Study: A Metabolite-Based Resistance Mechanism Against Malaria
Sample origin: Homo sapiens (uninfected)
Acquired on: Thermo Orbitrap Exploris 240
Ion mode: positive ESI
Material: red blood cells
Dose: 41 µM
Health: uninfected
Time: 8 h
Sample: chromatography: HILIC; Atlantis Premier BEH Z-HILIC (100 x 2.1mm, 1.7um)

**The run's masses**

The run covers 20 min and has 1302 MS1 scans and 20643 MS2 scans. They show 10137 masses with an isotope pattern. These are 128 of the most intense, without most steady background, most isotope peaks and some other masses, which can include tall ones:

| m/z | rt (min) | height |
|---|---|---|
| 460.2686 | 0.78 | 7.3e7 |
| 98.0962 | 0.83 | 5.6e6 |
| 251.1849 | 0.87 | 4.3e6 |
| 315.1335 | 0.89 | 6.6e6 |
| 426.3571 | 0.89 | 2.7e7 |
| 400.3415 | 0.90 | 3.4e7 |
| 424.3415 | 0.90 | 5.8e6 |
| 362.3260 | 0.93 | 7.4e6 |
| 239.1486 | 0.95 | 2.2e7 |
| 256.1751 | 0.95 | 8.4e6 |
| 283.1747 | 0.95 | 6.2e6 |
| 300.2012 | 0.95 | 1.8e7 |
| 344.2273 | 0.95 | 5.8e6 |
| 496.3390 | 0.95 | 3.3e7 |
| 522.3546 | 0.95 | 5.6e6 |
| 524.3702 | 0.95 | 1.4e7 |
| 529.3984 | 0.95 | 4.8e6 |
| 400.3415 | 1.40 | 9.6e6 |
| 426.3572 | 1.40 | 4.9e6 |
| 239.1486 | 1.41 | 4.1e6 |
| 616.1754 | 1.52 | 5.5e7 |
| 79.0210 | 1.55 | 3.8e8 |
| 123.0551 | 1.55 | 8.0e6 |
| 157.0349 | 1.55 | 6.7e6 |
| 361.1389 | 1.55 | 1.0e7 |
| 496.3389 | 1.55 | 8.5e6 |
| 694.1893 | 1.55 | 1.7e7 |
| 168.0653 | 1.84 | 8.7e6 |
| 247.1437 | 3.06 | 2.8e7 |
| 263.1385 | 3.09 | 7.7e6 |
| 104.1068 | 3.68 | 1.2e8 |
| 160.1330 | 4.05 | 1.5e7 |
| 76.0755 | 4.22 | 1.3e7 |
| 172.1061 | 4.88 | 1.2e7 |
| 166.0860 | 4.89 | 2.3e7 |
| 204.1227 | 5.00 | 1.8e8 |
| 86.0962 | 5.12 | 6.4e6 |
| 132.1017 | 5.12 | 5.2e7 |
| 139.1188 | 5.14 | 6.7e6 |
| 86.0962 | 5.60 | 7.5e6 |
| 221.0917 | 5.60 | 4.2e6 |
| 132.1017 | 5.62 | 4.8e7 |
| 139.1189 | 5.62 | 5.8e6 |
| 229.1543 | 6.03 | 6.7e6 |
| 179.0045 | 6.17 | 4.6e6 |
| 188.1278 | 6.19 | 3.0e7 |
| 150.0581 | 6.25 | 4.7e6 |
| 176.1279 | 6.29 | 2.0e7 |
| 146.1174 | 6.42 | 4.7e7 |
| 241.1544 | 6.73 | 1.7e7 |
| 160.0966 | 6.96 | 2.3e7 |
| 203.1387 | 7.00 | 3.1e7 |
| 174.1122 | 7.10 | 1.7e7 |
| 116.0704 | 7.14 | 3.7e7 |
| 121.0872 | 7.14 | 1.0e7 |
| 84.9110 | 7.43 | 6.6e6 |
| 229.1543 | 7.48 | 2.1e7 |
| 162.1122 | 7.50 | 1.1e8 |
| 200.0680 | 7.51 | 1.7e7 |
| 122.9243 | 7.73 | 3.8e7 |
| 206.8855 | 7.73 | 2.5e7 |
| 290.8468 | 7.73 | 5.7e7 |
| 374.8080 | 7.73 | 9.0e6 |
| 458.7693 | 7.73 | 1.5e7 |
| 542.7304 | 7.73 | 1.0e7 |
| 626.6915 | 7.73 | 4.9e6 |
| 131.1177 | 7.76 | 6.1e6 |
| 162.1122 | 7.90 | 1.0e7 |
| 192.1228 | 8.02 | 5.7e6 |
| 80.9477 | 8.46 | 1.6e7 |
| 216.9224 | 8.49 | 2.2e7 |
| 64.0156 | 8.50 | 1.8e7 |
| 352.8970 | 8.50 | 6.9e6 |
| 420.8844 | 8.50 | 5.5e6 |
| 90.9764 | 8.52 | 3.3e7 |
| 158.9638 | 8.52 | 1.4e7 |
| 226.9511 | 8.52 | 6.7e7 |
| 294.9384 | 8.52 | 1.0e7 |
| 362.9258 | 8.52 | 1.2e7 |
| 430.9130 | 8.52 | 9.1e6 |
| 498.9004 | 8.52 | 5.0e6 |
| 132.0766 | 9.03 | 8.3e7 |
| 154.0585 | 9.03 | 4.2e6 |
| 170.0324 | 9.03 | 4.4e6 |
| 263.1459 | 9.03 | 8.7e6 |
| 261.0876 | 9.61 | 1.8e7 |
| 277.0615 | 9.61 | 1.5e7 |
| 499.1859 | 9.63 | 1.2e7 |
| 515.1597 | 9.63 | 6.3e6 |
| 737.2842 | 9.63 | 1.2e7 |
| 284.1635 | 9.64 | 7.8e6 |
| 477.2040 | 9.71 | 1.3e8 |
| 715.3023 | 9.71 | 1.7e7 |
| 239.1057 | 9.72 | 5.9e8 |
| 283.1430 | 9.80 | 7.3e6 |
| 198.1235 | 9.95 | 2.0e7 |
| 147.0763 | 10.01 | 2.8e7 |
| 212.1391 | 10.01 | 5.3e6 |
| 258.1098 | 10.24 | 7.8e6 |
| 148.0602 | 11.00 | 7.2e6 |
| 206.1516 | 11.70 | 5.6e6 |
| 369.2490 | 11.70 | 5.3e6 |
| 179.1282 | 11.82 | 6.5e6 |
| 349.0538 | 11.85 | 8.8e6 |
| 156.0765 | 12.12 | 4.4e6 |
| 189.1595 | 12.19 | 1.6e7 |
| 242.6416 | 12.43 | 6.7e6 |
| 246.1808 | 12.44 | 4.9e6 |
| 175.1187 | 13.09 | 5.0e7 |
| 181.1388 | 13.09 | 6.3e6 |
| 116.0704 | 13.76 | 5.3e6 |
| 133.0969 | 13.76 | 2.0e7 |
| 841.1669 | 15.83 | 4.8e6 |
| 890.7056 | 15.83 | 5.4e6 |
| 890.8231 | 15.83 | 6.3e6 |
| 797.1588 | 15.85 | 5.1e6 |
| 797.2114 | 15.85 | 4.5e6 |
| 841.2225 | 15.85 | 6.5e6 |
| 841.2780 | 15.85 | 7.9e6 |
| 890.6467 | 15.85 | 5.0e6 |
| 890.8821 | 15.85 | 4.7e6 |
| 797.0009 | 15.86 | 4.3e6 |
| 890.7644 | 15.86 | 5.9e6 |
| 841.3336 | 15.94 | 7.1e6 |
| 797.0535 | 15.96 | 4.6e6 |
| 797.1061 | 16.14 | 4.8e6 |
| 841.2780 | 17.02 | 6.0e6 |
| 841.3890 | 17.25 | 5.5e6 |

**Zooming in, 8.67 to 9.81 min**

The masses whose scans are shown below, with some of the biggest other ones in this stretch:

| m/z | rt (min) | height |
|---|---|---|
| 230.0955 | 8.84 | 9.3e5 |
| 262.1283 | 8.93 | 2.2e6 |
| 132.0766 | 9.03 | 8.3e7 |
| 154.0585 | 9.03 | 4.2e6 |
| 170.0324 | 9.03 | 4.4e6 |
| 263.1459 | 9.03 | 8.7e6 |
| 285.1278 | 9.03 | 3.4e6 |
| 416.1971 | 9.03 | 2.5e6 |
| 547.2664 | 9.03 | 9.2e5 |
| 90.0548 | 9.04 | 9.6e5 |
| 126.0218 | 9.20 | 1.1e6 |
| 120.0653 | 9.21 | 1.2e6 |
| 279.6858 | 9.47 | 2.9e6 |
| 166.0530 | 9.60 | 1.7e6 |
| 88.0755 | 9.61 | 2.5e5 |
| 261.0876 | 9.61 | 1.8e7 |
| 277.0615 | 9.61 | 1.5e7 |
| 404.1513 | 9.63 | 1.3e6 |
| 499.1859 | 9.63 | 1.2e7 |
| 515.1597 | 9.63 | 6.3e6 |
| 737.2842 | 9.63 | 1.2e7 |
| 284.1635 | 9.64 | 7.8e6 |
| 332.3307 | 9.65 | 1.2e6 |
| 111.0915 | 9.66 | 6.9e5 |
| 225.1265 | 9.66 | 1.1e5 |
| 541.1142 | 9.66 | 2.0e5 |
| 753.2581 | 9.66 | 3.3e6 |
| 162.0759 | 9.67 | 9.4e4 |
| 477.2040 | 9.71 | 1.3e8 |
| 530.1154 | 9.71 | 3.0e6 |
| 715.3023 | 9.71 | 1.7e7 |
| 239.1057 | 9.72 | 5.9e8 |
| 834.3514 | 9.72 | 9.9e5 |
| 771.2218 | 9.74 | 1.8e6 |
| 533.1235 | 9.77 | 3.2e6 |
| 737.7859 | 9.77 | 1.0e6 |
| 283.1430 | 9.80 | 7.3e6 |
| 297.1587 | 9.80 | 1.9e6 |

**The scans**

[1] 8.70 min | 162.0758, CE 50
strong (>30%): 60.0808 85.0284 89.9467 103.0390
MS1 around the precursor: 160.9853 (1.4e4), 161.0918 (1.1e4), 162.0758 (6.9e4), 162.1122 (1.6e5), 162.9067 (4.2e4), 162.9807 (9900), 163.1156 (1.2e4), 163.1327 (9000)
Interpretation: Ion formula C6H12NO4+; adduct and structure open.
Annotated peaks: 103.0390 C4H7O3+ (loss of C2H5NO); 85.0284 C4H5O2+ (loss of C2H7NO2); 60.0808 C3H10N+ (loss of C3H2O4)

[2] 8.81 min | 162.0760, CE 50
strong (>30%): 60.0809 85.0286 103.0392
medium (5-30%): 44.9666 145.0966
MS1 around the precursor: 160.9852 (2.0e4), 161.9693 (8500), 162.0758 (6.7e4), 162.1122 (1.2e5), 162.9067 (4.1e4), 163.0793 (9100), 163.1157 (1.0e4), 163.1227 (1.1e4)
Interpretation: Ion formula C6H12NO4+; adduct and structure open.
Annotated peaks: 103.0392 C4H7O3+ (loss of C2H5NO); 85.0286 C4H5O2+ (loss of C2H7NO2); 60.0809 C3H10N+ (loss of C3H2O4)

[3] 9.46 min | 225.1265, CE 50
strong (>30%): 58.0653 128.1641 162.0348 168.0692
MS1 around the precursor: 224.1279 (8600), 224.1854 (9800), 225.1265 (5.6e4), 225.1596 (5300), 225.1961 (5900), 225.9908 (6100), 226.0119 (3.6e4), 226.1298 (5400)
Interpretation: Best ion formula, uncertain: C8H21N2O3S+.
Annotated peaks: 168.0692 C5H14NO3S+ (loss of C3H7N); 58.0653 C3H8N+ (loss of C5H13NO3S)

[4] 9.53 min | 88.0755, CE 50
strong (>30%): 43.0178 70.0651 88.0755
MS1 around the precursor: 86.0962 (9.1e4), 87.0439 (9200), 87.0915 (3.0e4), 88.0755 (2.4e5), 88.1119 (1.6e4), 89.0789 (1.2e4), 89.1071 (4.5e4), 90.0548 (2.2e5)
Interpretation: Ion formula C4H10NO+; adduct and structure open. May be an in-source fragment.
Annotated peaks: 88.0755 C4H10NO+ (precursor); 70.0651 C4H8N+ (loss of H2O); 43.0178 C2H3O+ (loss of C2H7N)

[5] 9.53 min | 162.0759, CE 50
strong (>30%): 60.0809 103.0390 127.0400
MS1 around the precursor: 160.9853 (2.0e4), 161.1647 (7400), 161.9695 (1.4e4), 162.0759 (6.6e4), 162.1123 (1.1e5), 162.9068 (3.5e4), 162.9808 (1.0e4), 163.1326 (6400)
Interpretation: Ion formula C6H12NO4+; adduct and structure open.
Annotated peaks: 103.0390 C4H7O3+ (loss of C2H5NO); 60.0809 C3H10N+ (loss of C3H2O4)

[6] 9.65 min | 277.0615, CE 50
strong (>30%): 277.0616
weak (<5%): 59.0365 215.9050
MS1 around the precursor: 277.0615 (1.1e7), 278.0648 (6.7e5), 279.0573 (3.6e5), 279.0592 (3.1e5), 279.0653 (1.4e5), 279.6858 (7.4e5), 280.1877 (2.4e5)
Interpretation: C8H18N2O4S, seen as [M+K]+; assigned to 4-(2-Hydroxyethyl)-1-piperazineethanesulfonic acid, O=S(=O)(O)CCN1CCN(CCO)CC1. Likely class: Diazinanes. This ion alone may not settle the call.

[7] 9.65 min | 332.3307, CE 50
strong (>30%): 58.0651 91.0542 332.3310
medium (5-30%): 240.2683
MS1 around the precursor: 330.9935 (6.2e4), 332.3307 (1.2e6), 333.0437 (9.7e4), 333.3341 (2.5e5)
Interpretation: [M]+ of C23H42N: Benzyl-dimethyl-tetradecylammonium, CCCCCCCCCCCCCC[N+](C)(C)Cc1ccccc1, or an isomer much like it.
Annotated peaks: 332.3310 C23H42N+ (precursor); 240.2683 C16H34N+ (loss of C7H8); 91.0542 C7H7+; 58.0651 C3H8N+

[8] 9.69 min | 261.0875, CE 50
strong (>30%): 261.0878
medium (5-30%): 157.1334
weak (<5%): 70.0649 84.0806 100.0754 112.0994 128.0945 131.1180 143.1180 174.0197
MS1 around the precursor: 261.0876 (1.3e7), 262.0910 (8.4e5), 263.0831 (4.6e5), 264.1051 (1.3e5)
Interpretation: Elutes with scan 6, and the two masses fit one molecule, C8H18N2O4S, as [M+K]+ there and [M+Na]+ here. C8H18N2O4S, seen as [M+Na]+; assigned to 4-(2-Hydroxyethyl)-1-piperazineethanesulfonic acid, O=S(=O)(O)CCN1CCN(CCO)CC1. Likely class: Diazinanes.
Possible structures for C8H18N2O4S [M+Na]+ (probability): 4-(2-Hydroxyethyl)-1-piperazineethanesulfonic acid, O=S(=O)(O)CCN1CCN(CCO)CC1 (0.98); not listed (0.02)
Annotated peaks: 261.0878 C8H18N2NaO4S+ (precursor); 174.0197 C4H9NNaO3S+ (loss of C4H9NO); 157.1334 C8H17N2O+ from *CCN1CCN(CCO)CC1; 143.1180 C7H15N2O+ from *CN1CCN(CCO)CC1; 131.1180 C6H15N2O+ from *N1CCN(CCO)CC1; 100.0754 C5H10NO+ (loss of C3H8NNaO3S); 84.0806 C5H10N+ (loss of C3H8NNaO4S); 70.0649 C4H8N+ (loss of C4H10NNaO4S)

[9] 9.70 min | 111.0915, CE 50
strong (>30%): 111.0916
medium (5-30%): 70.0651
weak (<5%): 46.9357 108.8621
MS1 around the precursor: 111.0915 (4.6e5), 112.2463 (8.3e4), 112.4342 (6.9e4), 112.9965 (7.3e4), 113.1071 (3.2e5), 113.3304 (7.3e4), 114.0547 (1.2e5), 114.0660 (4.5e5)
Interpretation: Ion formula C6H11N2+; adduct and structure open.
Annotated peaks: 111.0916 C6H11N2+ (precursor); 70.0651 C4H8N+ (loss of C2H3N)

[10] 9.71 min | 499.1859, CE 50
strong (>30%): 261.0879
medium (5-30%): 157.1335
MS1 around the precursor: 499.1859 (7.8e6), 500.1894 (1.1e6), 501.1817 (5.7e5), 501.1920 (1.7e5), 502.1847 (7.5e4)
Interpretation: Elutes with scan 6, and together they fit one molecule, C8H18N2O4S, as [M+K]+ there and [2M+Na]+ here. That would make the ion C16H36N4NaO8S2+.
Annotated peaks: 157.1335 C8H17N2O+

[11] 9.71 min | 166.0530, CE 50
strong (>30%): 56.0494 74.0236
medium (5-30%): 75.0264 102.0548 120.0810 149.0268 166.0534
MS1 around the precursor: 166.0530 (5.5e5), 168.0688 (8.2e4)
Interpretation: Neutral formula C5H11NO3S ([M+H]+); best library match Methionine sulfoxide, SMILES CS(=O)CCC(N)C(=O)O.
Annotated peaks: 166.0534 C5H12NO3S+ (precursor); 149.0268 C5H9O3S+ (loss of NH3); 102.0548 C4H8NO2+ from *CCC(N)C(=O)O; 74.0236 C2H4NO2+ (loss of C3H8OS); 56.0494 C3H6N+ (loss of C2H6O3S)

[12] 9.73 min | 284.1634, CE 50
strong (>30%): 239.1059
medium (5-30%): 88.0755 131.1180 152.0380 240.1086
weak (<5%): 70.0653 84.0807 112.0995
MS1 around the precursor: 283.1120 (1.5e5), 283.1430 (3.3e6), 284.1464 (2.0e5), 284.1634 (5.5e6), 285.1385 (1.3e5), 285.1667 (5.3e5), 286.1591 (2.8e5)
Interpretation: Losses from the precursor: C2H7N to 239.1059. Candidate ion formulas, none certain: C10H26N3O4S+ 0.68; C18H22NO2+ 0.32. If right, neutral C10H25N3O4S, [M+H]+. Under C10H26N3O4S+: fragment formulas: 239.1059 C8H19N2O4S+, 152.0380 C4H10NO3S+, 131.1180 C6H15N2O+, 88.0755 C4H10NO+, 70.0653 C4H8N+. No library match.

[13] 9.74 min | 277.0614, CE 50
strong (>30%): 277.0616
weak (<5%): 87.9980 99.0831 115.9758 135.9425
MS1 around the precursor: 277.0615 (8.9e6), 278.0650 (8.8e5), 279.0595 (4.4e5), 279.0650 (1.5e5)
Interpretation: Ion formula C8H18KN2O4S+; adduct and structure open. This ion alone may not settle the call.

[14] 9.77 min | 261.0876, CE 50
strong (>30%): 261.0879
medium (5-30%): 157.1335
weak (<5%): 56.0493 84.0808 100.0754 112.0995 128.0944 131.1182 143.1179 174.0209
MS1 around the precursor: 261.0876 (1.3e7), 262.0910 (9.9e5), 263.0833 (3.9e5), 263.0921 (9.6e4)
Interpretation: Comes out with scan 6, and the two masses fit one molecule, C8H18N2O4S, as [M+K]+ there and [M+Na]+ here. C8H18N2O4S, seen as [M+Na]+; assigned to 4-(2-Hydroxyethyl)-1-piperazineethanesulfonic acid, O=S(=O)(O)CCN1CCN(CCO)CC1. Likely class: Diazinanes.
Possible structures for C8H18N2O4S [M+Na]+ (probability): 4-(2-Hydroxyethyl)-1-piperazineethanesulfonic acid, O=S(=O)(O)CCN1CCN(CCO)CC1 (0.98); not listed (0.02)
Annotated peaks: 261.0879 C8H18N2NaO4S+ (precursor); 174.0209 C6H8NO3S+; 157.1335 C8H17N2O+ from *CCN1CCN(CCO)CC1; 143.1179 C7H15N2O+ from *CN1CCN(CCO)CC1; 131.1182 C6H15N2O+ from *N1CCN(CCO)CC1; 100.0754 C5H10NO+ (loss of C3H8NNaO3S); 84.0808 C5H10N+ (loss of C3H8NNaO4S); 56.0493 C3H6N+

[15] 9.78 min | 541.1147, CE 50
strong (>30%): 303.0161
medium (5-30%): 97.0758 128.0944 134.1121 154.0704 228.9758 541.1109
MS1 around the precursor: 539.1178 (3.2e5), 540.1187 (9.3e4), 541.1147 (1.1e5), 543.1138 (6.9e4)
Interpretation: Low-mass fragments fit 97.0758 C5H9N2+. Candidate ion formulas, none certain: C19H29N2O12S2+ 0.09. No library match.

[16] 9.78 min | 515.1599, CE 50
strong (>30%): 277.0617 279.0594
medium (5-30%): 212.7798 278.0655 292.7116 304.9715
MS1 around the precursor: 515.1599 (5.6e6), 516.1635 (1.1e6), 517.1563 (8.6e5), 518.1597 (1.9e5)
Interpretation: Elutes with scan 6, and the two masses fit one molecule, C8H18N2O4S, as [M+K]+ there and [2M+K]+ here. That would make the ion C16H36KN4O8S2+.

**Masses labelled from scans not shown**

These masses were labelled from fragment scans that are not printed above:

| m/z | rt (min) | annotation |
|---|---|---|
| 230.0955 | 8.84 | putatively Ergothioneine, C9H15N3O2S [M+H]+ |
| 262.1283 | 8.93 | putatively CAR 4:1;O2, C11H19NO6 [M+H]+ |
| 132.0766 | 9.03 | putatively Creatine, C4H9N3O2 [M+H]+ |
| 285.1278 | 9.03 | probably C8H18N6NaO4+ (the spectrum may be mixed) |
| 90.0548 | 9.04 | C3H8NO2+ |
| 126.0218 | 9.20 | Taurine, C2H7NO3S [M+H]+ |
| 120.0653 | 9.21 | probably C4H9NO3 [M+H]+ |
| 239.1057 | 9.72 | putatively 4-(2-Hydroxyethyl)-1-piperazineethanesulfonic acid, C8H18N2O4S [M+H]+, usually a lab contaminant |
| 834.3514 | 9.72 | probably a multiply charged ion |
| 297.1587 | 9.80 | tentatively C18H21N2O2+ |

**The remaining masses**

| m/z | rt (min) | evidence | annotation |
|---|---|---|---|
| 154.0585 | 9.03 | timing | probably [M+Na]+ of the molecule that gives 132.0766 (putatively Creatine) |
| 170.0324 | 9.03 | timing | probably [M+K]+ of the molecule that gives 132.0766 (putatively Creatine) |
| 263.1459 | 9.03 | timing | probably [2M+H]+ of the molecule that gives 132.0766 (putatively Creatine) |
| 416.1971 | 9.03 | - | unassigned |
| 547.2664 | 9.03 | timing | probably [2M+Na]+ of the molecule that gives 285.1278 (C8H18N6O4) |
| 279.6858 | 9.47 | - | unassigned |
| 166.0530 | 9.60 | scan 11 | putatively Methionine sulfoxide, C5H11NO3S [M+H]+ |
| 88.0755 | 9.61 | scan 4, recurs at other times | C4H10NO+ (perhaps background, or a peak's tail) |
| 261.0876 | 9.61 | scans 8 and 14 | 4-(2-Hydroxyethyl)-1-piperazineethanesulfonic acid, C8H18N2O4S [M+Na]+, usually a lab contaminant |
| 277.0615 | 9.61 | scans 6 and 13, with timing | probably [M+K]+ of the molecule that gives 261.0876 (C8H18N2O4S), usually a lab contaminant |
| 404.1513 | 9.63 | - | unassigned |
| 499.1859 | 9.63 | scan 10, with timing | probably [2M+Na]+ of the molecule that gives 261.0876 (C8H18N2O4S), usually a lab contaminant |
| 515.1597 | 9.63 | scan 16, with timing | probably [2M+K]+ of the molecule that gives 261.0876 (C8H18N2O4S), usually a lab contaminant |
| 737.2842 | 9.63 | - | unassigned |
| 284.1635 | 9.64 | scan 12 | unassigned |
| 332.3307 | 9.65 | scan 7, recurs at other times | Benzyl-dimethyl-tetradecylammonium or an isomer, C23H42N [M]+, usually a lab contaminant (perhaps background, or a peak's tail) |
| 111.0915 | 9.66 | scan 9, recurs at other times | C6H11N2+ (perhaps background, or a peak's tail) |
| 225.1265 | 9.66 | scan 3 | tentatively C8H21N2O3S+ |
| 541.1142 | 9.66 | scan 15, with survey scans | probably an isotope peak of 539.1171 |
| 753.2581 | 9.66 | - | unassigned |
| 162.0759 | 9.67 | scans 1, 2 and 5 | C6H12NO4+ |
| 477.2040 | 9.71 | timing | probably [2M+H]+ of the molecule that gives 239.1057 (C8H18N2O4S), usually a lab contaminant |
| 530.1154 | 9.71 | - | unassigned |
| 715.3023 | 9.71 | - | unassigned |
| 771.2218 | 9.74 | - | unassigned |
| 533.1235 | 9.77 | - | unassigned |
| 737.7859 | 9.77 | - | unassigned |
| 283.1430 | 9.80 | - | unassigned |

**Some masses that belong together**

- At 9.03 min, 4 masses probably come from one molecule, putatively Creatine (C4H9N3O2): 132.0766 [M+H]+, 154.0585 [M+Na]+, 170.0324 [M+K]+ and 263.1459 [2M+H]+.
- At 9.03 min, 2 masses probably come from one molecule, C8H18N6O4: 285.1278 [M+Na]+ and 547.2664 [2M+Na]+.
- At 9.61 min, 4 masses probably come from one molecule, 4-(2-Hydroxyethyl)-1-piperazineethanesulfonic acid (C8H18N2O4S), usually a lab contaminant: 261.0876 [M+Na]+, 277.0615 [M+K]+, 499.1859 [2M+Na]+ and 515.1597 [2M+K]+.
- At 9.72 min, 2 masses probably come from one molecule, putatively 4-(2-Hydroxyethyl)-1-piperazineethanesulfonic acid (C8H18N2O4S), usually a lab contaminant: 239.1057 [M+H]+ and 477.2040 [2M+H]+.